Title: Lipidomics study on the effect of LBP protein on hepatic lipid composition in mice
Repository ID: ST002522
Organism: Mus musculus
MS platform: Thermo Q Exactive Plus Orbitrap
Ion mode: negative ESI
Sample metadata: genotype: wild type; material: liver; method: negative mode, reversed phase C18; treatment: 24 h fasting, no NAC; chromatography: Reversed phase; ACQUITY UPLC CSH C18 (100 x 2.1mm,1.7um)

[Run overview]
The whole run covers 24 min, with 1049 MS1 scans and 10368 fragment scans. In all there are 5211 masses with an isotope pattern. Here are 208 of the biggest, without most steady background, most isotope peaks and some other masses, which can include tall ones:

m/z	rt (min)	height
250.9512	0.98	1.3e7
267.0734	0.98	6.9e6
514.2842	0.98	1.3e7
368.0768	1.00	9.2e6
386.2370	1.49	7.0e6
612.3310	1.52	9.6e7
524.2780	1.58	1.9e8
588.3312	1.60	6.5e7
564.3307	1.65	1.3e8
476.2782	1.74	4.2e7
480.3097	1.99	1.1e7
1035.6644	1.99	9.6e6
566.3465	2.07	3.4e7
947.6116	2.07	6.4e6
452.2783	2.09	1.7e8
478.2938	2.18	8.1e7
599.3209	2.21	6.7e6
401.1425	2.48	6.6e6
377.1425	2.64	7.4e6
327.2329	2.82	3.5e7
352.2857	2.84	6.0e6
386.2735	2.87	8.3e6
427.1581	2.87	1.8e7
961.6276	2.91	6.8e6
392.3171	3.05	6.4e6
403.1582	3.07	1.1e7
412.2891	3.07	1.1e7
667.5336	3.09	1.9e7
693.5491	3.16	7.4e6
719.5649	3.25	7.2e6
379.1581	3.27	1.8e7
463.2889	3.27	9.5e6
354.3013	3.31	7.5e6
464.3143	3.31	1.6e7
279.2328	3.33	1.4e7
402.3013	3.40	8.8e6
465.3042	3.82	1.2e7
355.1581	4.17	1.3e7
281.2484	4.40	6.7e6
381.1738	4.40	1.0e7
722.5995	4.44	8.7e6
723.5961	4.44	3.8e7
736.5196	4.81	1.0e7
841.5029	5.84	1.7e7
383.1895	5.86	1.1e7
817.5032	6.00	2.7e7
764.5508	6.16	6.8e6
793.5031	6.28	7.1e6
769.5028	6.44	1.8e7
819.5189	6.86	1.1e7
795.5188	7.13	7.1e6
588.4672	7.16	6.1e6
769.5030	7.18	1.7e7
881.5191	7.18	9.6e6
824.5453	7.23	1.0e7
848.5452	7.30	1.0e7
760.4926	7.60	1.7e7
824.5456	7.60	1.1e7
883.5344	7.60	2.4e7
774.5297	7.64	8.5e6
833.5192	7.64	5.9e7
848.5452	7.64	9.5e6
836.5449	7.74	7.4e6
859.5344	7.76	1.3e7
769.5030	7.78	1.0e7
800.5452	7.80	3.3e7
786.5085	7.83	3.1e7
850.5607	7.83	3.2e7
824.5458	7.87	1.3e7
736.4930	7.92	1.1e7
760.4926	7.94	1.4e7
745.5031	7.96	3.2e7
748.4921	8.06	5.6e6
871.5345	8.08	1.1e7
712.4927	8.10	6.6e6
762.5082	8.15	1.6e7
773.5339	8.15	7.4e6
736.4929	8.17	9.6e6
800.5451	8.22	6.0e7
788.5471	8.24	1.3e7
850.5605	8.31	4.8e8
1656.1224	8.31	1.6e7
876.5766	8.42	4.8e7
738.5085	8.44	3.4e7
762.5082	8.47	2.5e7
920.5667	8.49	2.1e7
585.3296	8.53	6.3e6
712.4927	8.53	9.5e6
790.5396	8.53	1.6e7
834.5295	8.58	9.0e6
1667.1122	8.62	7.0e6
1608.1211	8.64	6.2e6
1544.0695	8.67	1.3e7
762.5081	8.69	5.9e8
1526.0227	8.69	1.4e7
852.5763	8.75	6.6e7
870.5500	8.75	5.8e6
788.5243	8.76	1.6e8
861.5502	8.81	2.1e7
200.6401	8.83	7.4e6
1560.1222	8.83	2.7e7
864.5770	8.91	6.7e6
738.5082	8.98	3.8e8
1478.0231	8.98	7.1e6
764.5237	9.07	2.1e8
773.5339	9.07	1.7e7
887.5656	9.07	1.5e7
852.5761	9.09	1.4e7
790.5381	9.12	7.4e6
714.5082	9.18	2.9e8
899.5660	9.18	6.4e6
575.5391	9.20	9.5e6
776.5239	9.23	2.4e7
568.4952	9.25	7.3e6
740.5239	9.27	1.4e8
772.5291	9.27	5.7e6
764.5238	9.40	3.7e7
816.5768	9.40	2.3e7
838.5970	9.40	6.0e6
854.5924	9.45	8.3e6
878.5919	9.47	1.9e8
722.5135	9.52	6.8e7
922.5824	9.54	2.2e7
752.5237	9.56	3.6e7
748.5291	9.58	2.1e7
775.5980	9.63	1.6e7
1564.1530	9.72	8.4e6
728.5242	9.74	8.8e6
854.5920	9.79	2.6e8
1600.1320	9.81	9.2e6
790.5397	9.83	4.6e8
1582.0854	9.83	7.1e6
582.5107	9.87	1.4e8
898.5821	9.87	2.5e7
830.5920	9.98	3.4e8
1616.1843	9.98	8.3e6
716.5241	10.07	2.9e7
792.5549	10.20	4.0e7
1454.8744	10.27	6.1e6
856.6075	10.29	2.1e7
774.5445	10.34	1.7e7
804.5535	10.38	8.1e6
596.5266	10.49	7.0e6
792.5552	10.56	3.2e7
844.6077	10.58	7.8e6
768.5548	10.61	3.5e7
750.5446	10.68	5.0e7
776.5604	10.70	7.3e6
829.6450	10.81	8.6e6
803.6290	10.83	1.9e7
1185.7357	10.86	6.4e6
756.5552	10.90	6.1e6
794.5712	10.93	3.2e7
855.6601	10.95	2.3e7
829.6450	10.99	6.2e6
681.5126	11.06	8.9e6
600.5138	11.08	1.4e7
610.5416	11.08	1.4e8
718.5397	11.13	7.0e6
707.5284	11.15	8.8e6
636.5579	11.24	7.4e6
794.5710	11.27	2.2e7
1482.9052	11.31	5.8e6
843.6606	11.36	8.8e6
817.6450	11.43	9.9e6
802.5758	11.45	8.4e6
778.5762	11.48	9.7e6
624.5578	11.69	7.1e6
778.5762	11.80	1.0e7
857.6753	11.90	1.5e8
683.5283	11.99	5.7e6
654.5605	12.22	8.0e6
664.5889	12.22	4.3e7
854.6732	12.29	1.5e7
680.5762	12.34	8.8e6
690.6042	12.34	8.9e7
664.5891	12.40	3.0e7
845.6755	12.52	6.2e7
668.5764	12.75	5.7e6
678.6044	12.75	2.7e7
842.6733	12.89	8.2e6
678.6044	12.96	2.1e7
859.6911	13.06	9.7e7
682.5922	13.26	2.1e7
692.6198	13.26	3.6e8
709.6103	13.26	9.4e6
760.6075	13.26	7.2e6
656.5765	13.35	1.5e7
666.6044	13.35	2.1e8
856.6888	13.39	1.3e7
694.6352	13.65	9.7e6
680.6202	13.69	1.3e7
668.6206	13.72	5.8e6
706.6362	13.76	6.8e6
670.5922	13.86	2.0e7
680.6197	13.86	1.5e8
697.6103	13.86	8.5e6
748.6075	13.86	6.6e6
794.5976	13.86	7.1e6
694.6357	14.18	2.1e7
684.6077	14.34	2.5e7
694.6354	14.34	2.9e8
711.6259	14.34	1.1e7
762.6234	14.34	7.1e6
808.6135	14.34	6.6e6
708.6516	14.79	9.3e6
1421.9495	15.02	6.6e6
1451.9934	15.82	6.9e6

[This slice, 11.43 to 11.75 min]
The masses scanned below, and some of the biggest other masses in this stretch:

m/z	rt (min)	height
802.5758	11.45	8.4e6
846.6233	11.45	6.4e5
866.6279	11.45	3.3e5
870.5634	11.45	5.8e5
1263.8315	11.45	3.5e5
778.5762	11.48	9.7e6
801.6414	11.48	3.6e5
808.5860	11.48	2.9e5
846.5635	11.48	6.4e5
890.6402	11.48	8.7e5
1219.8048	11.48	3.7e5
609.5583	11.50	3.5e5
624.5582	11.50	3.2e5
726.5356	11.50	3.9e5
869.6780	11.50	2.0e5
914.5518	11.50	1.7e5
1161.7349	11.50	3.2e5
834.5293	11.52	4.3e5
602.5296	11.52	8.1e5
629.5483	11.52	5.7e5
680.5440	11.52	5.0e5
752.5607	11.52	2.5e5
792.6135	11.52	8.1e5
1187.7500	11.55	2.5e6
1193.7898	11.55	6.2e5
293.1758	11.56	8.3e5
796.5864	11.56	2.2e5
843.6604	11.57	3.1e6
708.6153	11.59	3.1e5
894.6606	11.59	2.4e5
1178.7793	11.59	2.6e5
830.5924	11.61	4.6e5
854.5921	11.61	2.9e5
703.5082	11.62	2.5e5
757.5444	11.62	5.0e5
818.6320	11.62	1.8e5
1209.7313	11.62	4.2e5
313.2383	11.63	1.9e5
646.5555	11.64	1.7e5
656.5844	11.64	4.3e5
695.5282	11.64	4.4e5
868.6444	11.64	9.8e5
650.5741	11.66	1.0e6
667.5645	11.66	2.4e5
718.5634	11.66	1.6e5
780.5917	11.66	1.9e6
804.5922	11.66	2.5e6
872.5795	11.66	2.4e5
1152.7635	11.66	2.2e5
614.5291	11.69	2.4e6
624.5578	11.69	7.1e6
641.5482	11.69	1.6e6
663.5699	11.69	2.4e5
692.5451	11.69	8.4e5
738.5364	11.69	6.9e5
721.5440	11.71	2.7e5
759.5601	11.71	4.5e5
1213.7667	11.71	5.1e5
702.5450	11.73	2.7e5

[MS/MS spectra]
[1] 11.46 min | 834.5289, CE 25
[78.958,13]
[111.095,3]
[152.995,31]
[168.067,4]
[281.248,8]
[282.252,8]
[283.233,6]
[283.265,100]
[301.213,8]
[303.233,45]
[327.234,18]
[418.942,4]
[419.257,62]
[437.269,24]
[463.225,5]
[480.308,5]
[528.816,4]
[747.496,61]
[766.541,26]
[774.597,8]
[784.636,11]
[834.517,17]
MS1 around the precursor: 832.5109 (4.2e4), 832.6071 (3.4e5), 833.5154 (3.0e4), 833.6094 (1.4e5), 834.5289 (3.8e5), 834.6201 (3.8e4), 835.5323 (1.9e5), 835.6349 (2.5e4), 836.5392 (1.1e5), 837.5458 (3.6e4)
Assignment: phosphatidylserine; PS 18:0_22:6; C46H78NO10P; [M-H]-.
Annotated peaks:
  m/z 152.995 C3H6O5P-
  m/z 281.248 C18H33O2-
  m/z 283.265 C18H35O2-
  m/z 303.233 C20H31O2-
  m/z 327.234 C22H31O2-
  m/z 419.257 C21H40O6P-
  m/z 437.269 C28H37O4-
  m/z 463.225 C25H36O6P-
  m/z 480.308 C23H47NO7P-
  m/z 747.496 C43H72O8P- loss of C3H5NO2

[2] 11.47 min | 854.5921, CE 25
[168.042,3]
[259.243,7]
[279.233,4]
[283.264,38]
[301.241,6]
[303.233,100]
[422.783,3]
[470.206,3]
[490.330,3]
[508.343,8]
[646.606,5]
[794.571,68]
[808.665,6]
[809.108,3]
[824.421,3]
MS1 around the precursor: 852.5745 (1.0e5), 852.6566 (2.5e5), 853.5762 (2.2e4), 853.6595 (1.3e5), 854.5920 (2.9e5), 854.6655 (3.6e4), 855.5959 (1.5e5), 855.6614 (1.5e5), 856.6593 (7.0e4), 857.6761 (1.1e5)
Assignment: phosphatidylcholine; PC 18:0_20:4; C46H84NO8P; [M+HCOO]-.
Annotated peaks:
  m/z 259.243 C19H31-
  m/z 279.233 C18H31O2-
  m/z 283.264 C18H35O2-
  m/z 303.233 C20H31O2-
  m/z 794.571 C45H81NO8P- loss of C2H4O2

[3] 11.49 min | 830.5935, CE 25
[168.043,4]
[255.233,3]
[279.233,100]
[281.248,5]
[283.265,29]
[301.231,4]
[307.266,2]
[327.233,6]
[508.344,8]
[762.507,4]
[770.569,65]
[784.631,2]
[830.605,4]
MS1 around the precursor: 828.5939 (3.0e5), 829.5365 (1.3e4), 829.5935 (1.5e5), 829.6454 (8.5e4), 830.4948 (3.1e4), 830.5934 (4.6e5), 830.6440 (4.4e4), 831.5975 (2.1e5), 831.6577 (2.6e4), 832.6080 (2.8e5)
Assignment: Level 3: PC 18:0_18:2 | C44H84NO8P | [M+HCOO]-.
Annotated peaks:
  m/z 279.233 C18H31O2-
  m/z 281.248 C18H33O2-
  m/z 327.233 C22H31O2-
  m/z 770.569 C43H81NO8P- loss of C2H4O2

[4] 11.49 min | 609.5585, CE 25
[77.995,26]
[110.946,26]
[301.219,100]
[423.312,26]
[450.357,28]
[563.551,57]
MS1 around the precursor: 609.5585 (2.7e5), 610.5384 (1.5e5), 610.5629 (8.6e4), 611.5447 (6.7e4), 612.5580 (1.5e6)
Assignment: Tentative composition C37H73N2O4-.

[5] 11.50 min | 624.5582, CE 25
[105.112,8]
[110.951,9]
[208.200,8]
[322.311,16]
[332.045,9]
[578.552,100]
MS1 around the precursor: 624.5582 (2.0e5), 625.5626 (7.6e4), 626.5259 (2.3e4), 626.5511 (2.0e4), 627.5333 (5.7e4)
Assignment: Ion formula C38H74NO5-; adduct and structure open. (p = 0.97). Class: Sphingolipids.
Annotated peaks:
  m/z 322.311 C21H40NO-
  m/z 578.552 C37H72NO3- loss of CH2O2

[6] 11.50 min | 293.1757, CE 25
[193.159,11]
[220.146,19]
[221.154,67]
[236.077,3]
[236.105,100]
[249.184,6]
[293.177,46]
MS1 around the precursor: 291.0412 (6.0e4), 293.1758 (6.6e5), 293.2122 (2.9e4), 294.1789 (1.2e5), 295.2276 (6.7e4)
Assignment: Ion formula C17H25O4-; adduct and structure open. (p = 1.00).
Annotated peaks:
  m/z 193.159 C13H21O-
  m/z 220.146 C14H20O2-•
  m/z 221.154 C14H21O2- loss of C3H4O2
  m/z 236.105 C13H16O4-•
  m/z 293.177 precursor

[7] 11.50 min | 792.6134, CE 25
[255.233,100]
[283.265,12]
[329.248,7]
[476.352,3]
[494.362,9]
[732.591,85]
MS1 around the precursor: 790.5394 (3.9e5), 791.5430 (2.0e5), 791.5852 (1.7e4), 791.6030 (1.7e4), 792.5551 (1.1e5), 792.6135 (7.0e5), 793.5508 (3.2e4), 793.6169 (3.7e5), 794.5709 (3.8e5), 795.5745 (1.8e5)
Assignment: Tentatively the lipid PC O-34:0 (C42H86NO7P, [M+HCOO]-). (p = 0.68).
Annotated peaks:
  m/z 255.233 C16H31O2-
  m/z 283.265 C18H35O2-
  m/z 329.248 C22H33O2-
  m/z 494.362 C25H53NO6P-
  m/z 732.591 C41H83NO7P- loss of C2H4O2

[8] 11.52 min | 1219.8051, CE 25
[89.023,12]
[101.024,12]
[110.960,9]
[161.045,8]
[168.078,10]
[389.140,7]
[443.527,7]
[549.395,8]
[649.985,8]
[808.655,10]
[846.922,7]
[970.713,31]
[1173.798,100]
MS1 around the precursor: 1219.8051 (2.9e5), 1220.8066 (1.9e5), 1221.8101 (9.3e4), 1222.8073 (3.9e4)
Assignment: Precursor loses CH2O2 to 1173.798.

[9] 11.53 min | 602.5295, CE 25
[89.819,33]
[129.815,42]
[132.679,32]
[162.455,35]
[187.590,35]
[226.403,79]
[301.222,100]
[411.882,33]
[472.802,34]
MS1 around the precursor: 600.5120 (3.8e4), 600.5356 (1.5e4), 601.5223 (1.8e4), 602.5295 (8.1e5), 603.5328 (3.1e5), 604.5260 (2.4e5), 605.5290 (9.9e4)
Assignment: Tentative composition C36H73ClNO3-. Another ion of the same compound would help confirm this. Some main peaks are unassigned, so the spectrum may be mixed.

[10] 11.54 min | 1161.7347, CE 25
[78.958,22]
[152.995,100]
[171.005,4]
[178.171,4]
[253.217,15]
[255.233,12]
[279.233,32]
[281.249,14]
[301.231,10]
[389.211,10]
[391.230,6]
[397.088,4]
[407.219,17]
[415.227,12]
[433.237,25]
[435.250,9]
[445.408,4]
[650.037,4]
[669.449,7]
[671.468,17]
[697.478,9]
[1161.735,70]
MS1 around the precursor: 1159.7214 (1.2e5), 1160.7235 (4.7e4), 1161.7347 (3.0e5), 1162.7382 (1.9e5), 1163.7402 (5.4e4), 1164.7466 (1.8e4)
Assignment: Tentative composition C61H111O16P2-. (p = 0.59).
Annotated peaks:
  m/z 152.995 C3H6O5P-
  m/z 253.217 C16H29O2-
  m/z 255.233 C16H31O2-
  m/z 279.233 C18H31O2-
  m/z 281.249 C18H33O2-
  m/z 389.211 C26H29O3-
  m/z 415.227 C28H31O3-
  m/z 433.237 C28H33O4-
  m/z 435.250 C21H40O7P-
  m/z 669.449 C37H66O8P-
  m/z 1161.735 precursor

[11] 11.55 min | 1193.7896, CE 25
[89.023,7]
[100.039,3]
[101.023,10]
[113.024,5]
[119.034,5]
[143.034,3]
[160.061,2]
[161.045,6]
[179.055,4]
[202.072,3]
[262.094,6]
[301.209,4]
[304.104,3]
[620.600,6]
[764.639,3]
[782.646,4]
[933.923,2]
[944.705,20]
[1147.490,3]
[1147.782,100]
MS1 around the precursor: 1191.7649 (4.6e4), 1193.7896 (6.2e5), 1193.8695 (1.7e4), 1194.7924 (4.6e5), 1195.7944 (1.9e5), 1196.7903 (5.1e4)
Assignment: Ion formula C61H113N2O20-; adduct and structure open. (p = 0.97).
Annotated peaks:
  m/z 101.023 C4H5O3-
  m/z 113.024 C5H5O3-
  m/z 119.034 C4H7O4-
  m/z 161.045 C6H9O5-
  m/z 262.094 C10H16NO7-
  m/z 944.705 C52H98NO13-
  m/z 1147.782 C60H111N2O18- loss of CH2O2

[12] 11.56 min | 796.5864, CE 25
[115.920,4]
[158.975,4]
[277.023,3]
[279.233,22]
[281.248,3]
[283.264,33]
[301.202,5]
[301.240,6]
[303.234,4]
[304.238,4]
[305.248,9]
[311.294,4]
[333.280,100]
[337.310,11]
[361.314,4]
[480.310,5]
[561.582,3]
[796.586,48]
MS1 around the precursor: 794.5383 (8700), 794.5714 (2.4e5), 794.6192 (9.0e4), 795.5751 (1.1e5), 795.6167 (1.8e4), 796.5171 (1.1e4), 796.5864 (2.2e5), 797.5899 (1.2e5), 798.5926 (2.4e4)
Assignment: Ion C45H83NO8P-, likely [M-H]- of C45H84NO8P; structure open. (p = 0.94).
Annotated peaks:
  m/z 279.233 C18H31O2-
  m/z 283.264 C18H35O2-
  m/z 301.202 C16H29O5-
  m/z 305.248 C20H33O2-
  m/z 333.280 C22H37O2-
  m/z 337.310 C22H41O2-
  m/z 480.310 C23H47NO7P-
  m/z 796.586 precursor

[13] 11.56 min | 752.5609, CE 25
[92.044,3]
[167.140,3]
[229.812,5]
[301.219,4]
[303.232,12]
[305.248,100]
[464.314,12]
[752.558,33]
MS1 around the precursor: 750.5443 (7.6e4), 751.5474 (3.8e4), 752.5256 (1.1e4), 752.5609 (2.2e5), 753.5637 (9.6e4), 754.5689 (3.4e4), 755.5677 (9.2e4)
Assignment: Ion C43H79NO7P-, likely [M-H]- of C43H80NO7P; structure open. (p = 0.97).
Annotated peaks:
  m/z 303.232 C20H31O2-
  m/z 305.248 C20H33O2-
  m/z 464.314 C23H47NO6P-
  m/z 752.558 precursor

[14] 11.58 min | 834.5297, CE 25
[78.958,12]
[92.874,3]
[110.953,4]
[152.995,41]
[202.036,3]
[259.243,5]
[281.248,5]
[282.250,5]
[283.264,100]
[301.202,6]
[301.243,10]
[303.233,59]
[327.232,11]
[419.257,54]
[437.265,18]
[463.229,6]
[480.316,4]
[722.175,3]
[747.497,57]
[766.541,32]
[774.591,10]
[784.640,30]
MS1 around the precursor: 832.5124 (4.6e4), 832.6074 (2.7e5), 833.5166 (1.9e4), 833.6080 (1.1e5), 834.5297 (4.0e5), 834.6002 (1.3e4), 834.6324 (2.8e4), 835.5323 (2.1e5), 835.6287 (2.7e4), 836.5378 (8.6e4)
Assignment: Level 3: PS 18:0_22:6 | C46H78NO10P | [M-H]-. Chain lengths come from the fragments; sn-positions and double-bond positions are open.
Annotated peaks:
  m/z 152.995 C3H6O5P-
  m/z 259.243 C19H31-
  m/z 281.248 C18H33O2-
  m/z 283.264 C18H35O2-
  m/z 301.202 C16H29O5-
  m/z 303.233 C20H31O2-
  m/z 327.232 C22H31O2-
  m/z 419.257 C21H40O6P-
  m/z 747.497 C43H72O8P- loss of C3H5NO2

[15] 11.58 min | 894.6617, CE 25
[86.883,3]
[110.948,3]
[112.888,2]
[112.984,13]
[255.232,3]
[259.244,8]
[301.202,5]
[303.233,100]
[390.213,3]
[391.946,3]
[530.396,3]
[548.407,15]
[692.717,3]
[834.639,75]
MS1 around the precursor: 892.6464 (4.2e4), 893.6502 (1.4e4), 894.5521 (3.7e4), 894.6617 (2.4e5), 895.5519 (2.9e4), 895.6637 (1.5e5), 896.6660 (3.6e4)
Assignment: Ion formula C51H93NO9P-; adduct and structure open. (p = 0.97).
Annotated peaks:
  m/z 301.202 C16H29O5-
  m/z 303.233 C20H31O2-
  m/z 548.407 C29H59NO6P-
  m/z 834.639 C49H89NO7P- loss of C2H4O2

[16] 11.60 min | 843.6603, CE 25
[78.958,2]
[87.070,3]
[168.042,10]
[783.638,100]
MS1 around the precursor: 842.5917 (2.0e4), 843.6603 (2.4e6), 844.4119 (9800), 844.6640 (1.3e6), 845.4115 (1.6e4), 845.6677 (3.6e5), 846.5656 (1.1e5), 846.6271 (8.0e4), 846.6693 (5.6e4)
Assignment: Lipid: SM 41:2;O2 (C46H91N2O6P, [M+HCOO]-).
Annotated peaks:
  m/z 168.042 C4H11NO4P-
  m/z 783.638 C45H88N2O6P- loss of C2H4O2

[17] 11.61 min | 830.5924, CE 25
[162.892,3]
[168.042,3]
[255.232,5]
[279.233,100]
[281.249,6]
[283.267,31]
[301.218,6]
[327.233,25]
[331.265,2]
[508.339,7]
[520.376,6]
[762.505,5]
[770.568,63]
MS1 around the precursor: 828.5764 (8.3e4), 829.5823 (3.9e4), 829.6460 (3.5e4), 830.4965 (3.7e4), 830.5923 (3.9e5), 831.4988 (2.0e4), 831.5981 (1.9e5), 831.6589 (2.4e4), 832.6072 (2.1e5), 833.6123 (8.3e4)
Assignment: Ion C45H85NO10P-, likely [M+HCOO]- of C44H84NO8P; structure open. (p = 0.97). Class: Glycerophospholipids.
Annotated peaks:
  m/z 255.232 C16H31O2-
  m/z 279.233 C18H31O2-
  m/z 281.249 C18H33O2-
  m/z 327.233 C22H31O2-
  m/z 508.339 C25H51NO7P-
  m/z 520.376 C27H55NO6P-
  m/z 770.568 C43H81NO8P- loss of C2H4O2

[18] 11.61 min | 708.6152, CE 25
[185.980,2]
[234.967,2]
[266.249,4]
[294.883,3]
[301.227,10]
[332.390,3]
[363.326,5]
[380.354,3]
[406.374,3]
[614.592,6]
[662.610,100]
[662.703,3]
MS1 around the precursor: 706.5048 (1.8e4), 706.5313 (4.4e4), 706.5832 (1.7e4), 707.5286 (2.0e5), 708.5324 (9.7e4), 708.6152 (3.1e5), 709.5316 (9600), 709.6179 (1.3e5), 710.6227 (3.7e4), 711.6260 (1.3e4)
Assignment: Ion formula C43H82NO6-; adduct and structure open. (p = 0.99).
Annotated peaks:
  m/z 363.326 C24H43O2-
  m/z 662.610 C42H80NO4- loss of CH2O2

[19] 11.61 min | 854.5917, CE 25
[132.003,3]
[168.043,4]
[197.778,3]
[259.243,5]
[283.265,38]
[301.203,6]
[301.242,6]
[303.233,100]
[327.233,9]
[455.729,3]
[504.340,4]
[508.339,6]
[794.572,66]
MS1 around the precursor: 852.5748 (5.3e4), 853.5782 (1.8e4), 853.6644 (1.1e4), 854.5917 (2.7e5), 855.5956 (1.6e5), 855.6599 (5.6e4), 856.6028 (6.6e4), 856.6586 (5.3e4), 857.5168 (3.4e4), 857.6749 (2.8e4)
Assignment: The fragments point to phosphatidylcholine: PC 18:0_20:4, C46H84NO8P, [M+HCOO]-. Double-bond positions are not determined.
Annotated peaks:
  m/z 259.243 C19H31-
  m/z 301.203 C16H29O5-
  m/z 303.233 C20H31O2-
  m/z 327.233 C22H31O2-
  m/z 508.339 C25H51NO7P-

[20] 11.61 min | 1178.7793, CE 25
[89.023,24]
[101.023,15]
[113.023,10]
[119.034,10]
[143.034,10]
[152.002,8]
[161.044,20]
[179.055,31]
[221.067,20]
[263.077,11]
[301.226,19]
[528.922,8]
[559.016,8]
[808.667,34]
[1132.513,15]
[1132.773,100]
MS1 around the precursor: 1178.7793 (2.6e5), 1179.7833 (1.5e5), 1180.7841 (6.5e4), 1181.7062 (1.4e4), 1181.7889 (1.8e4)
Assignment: Ion formula C61H112NO20-; adduct and structure open. (p = 0.98).
Annotated peaks:
  m/z 119.034 C4H7O4-
  m/z 143.034 C6H7O4-
  m/z 161.044 C6H9O5-
  m/z 179.055 C6H11O6-
  m/z 221.067 C8H13O7-
  m/z 263.077 C10H15O8-
  m/z 808.667 C48H90NO8-
  m/z 1132.773 C60H110NO18- loss of CH2O2

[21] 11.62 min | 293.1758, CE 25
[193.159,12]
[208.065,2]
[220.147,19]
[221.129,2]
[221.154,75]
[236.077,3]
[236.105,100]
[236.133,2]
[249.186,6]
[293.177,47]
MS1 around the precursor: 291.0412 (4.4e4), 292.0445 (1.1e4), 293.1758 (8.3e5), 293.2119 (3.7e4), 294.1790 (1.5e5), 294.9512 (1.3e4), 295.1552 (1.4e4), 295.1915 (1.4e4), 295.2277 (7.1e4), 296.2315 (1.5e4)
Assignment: Ion formula C17H25O4-; adduct and structure open. (p = 1.00).
Annotated peaks:
  m/z 193.159 C13H21O-
  m/z 220.147 C14H20O2-•
  m/z 221.154 C14H21O2- loss of C3H4O2
  m/z 236.105 C13H16O4-•
  m/z 249.186 C16H25O2- loss of CO2
  m/z 293.177 precursor

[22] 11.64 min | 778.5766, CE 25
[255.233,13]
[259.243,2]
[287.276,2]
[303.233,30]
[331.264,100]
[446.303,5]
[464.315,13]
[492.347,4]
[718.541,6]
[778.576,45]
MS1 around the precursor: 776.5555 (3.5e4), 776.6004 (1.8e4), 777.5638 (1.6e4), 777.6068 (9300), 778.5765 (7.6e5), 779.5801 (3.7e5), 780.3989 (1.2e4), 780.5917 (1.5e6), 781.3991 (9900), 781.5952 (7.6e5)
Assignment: [M-H]- of PE O-40:5, C45H82NO7P. (p = 0.95).
Annotated peaks:
  m/z 255.233 C16H31O2-
  m/z 303.233 C20H31O2-
  m/z 331.264 C22H35O2-
  m/z 446.303 C23H45NO5P-
  m/z 464.315 C23H47NO6P-
  m/z 492.347 C25H51NO6P-
  m/z 778.576 precursor

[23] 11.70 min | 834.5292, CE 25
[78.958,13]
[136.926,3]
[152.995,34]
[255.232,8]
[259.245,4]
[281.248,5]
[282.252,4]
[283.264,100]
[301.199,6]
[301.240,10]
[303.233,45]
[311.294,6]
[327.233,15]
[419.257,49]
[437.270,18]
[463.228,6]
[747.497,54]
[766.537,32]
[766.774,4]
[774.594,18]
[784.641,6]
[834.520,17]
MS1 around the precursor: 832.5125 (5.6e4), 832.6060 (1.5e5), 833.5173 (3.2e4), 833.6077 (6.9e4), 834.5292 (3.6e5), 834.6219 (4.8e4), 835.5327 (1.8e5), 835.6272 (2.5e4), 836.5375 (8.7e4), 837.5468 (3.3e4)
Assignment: The fragments point to phosphatidylserine: PS 18:0_22:6, C46H78NO10P, [M-H]-.
Annotated peaks:
  m/z 152.995 C3H6O5P-
  m/z 255.232 C16H31O2-
  m/z 281.248 C18H33O2-
  m/z 283.264 C18H35O2-
  m/z 301.240 C20H31NO-•
  m/z 303.233 C20H31O2-
  m/z 311.294 C20H39O2-
  m/z 327.233 C22H31O2-
  m/z 419.257 C21H40O6P-
  m/z 437.270 C28H37O4-
  m/z 747.497 C43H72O8P- loss of C3H5NO2
  m/z 834.520 precursor

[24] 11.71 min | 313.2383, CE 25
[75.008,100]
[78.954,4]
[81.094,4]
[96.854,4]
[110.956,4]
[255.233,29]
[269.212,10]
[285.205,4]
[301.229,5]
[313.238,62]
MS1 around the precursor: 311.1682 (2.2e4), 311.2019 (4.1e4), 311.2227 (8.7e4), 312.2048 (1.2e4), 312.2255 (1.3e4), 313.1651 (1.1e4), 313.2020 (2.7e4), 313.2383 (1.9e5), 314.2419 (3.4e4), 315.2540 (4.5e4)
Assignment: Ion C18H33O4-, likely [M-H]- of C18H34O4; structure open.

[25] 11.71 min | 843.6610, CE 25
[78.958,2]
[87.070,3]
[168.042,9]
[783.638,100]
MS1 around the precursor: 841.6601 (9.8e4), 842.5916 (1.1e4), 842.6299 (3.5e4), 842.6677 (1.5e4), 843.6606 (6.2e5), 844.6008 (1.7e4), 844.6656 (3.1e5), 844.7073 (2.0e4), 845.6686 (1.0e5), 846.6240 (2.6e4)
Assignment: Level 3: SM 41:2;O2 | C46H91N2O6P | [M+HCOO]-.
Annotated peaks:
  m/z 168.042 C4H11NO4P-
  m/z 783.638 C45H88N2O6P- loss of C2H4O2

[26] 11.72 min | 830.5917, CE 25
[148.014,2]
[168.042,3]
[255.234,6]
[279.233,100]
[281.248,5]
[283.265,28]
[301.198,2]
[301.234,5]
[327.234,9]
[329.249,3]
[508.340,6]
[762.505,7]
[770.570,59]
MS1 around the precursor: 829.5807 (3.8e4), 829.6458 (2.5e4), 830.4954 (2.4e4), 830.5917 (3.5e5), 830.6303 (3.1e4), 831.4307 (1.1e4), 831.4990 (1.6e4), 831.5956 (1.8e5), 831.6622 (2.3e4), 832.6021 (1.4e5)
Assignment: Fragments are those of a phosphatidylcholine. Mass fits PC 18:0_18:2, C44H84NO8P, as [M+HCOO]-. Double-bond positions are not determined.
Annotated peaks:
  m/z 255.234 C16H31O2-
  m/z 279.233 C18H31O2-
  m/z 281.248 C18H33O2-
  m/z 508.340 C25H51NO7P-
  m/z 770.570 C43H81NO8P- loss of C2H4O2

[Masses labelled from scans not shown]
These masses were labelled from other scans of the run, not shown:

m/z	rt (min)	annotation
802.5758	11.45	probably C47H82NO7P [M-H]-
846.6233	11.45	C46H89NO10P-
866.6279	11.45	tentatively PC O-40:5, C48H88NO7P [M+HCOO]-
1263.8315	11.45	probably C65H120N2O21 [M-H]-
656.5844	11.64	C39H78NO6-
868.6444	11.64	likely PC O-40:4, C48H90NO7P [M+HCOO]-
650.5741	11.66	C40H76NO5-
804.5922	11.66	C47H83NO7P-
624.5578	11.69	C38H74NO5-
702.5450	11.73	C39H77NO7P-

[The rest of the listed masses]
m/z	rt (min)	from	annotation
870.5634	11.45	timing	probably [M-H+HCOONa]- of the molecule that gives 802.5758 (C47H82NO7P)
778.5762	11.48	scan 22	PE O-40:5, C45H82NO7P [M-H]-
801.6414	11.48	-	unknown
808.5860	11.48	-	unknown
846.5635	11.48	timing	probably [M-H+HCOONa]- of the molecule that gives 778.5762 (PE O-40:5)
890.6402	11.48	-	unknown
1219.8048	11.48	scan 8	unknown
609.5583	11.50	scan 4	tentatively C37H73N2O4-
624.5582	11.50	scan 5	C38H74NO5-
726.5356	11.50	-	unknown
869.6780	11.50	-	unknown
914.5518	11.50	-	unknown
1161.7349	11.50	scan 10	tentatively C61H111O16P2-
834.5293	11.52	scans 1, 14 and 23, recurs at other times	PS 18:0_22:6, C46H78NO10P [M-H]- (perhaps background, or a peak's tail)
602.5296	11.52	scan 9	tentatively C36H73ClNO3- (the spectrum may be mixed), which with 629.5483 and 680.5440 fits [M+Cl]- of C36H73NO3
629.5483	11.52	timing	probably [M+NO3]- of the molecule that gives 602.5296 (tentatively C36H73NO3)
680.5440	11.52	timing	probably [M+CF3COO]- of the molecule that gives 602.5296 (tentatively C36H73NO3)
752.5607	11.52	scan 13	probably C43H80NO7P [M-H]-
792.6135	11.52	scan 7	tentatively PC O-34:0, C42H86NO7P [M+HCOO]-
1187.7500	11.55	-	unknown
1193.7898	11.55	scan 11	C61H113N2O20-
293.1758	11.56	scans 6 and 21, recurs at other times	C17H25O4- (perhaps background, or a peak's tail)
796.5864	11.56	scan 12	probably C45H84NO8P [M-H]-
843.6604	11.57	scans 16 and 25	SM 41:2;O2, C46H91N2O6P [M+HCOO]-
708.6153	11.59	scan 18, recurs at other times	C43H82NO6- (perhaps background, or a peak's tail)
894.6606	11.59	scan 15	C51H93NO9P-
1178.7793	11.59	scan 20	C61H112NO20-
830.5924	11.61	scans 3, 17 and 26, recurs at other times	PC 18:0_18:2, C44H84NO8P [M+HCOO]- (perhaps background, or a peak's tail)
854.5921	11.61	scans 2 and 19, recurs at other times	PC 18:0_20:4, C46H84NO8P [M+HCOO]- (perhaps background, or a peak's tail)
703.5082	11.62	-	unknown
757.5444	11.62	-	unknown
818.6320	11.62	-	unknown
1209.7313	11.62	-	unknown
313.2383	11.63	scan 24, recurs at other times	probably C18H34O4 [M-H]- (perhaps background, or a peak's tail)
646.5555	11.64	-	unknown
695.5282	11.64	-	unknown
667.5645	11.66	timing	probably [M+NO3]- of the molecule that gives 650.5741 (C39H75NO3)
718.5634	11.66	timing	probably [M+HCOO+HCOONa]- of the molecule that gives 650.5741 (C39H75NO3)
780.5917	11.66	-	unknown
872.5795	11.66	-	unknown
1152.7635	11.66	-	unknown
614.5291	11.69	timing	probably [M+Cl]- of the molecule that gives 624.5578 (C37H73NO3)
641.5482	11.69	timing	probably [M+NO3]- of the molecule that gives 624.5578 (C37H73NO3)
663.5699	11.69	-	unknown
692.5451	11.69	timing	probably [M+HCOO+HCOONa]- of the molecule that gives 624.5578 (C37H73NO3)
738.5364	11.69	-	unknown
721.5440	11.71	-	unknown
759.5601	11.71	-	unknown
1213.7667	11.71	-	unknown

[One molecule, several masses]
- At 11.45 min, 2 masses probably come from one molecule, C47H82NO7P: 802.5758 [M-H]- and 870.5634 [M-H+HCOONa]-.
- At 11.48 min, 2 masses probably come from one molecule, PE O-40:5 (C45H82NO7P): 778.5762 [M-H]- and 846.5635 [M-H+HCOONa]-.
- At 11.52 min, 3 masses probably come from one molecule, C36H73NO3: 602.5296 [M+Cl]-, 629.5483 [M+NO3]- and 680.5440 [M+CF3COO]-.
- At 11.66 min, 3 masses probably come from one molecule, C39H75NO3: 650.5741 [M+HCOO]-, 667.5645 [M+NO3]- and 718.5634 [M+HCOO+HCOONa]-.
- At 11.69 min, 4 masses probably come from one molecule, C37H73NO3: 624.5578 [M+HCOO]-, 614.5291 [M+Cl]-, 641.5482 [M+NO3]- and 692.5451 [M+HCOO+HCOONa]-.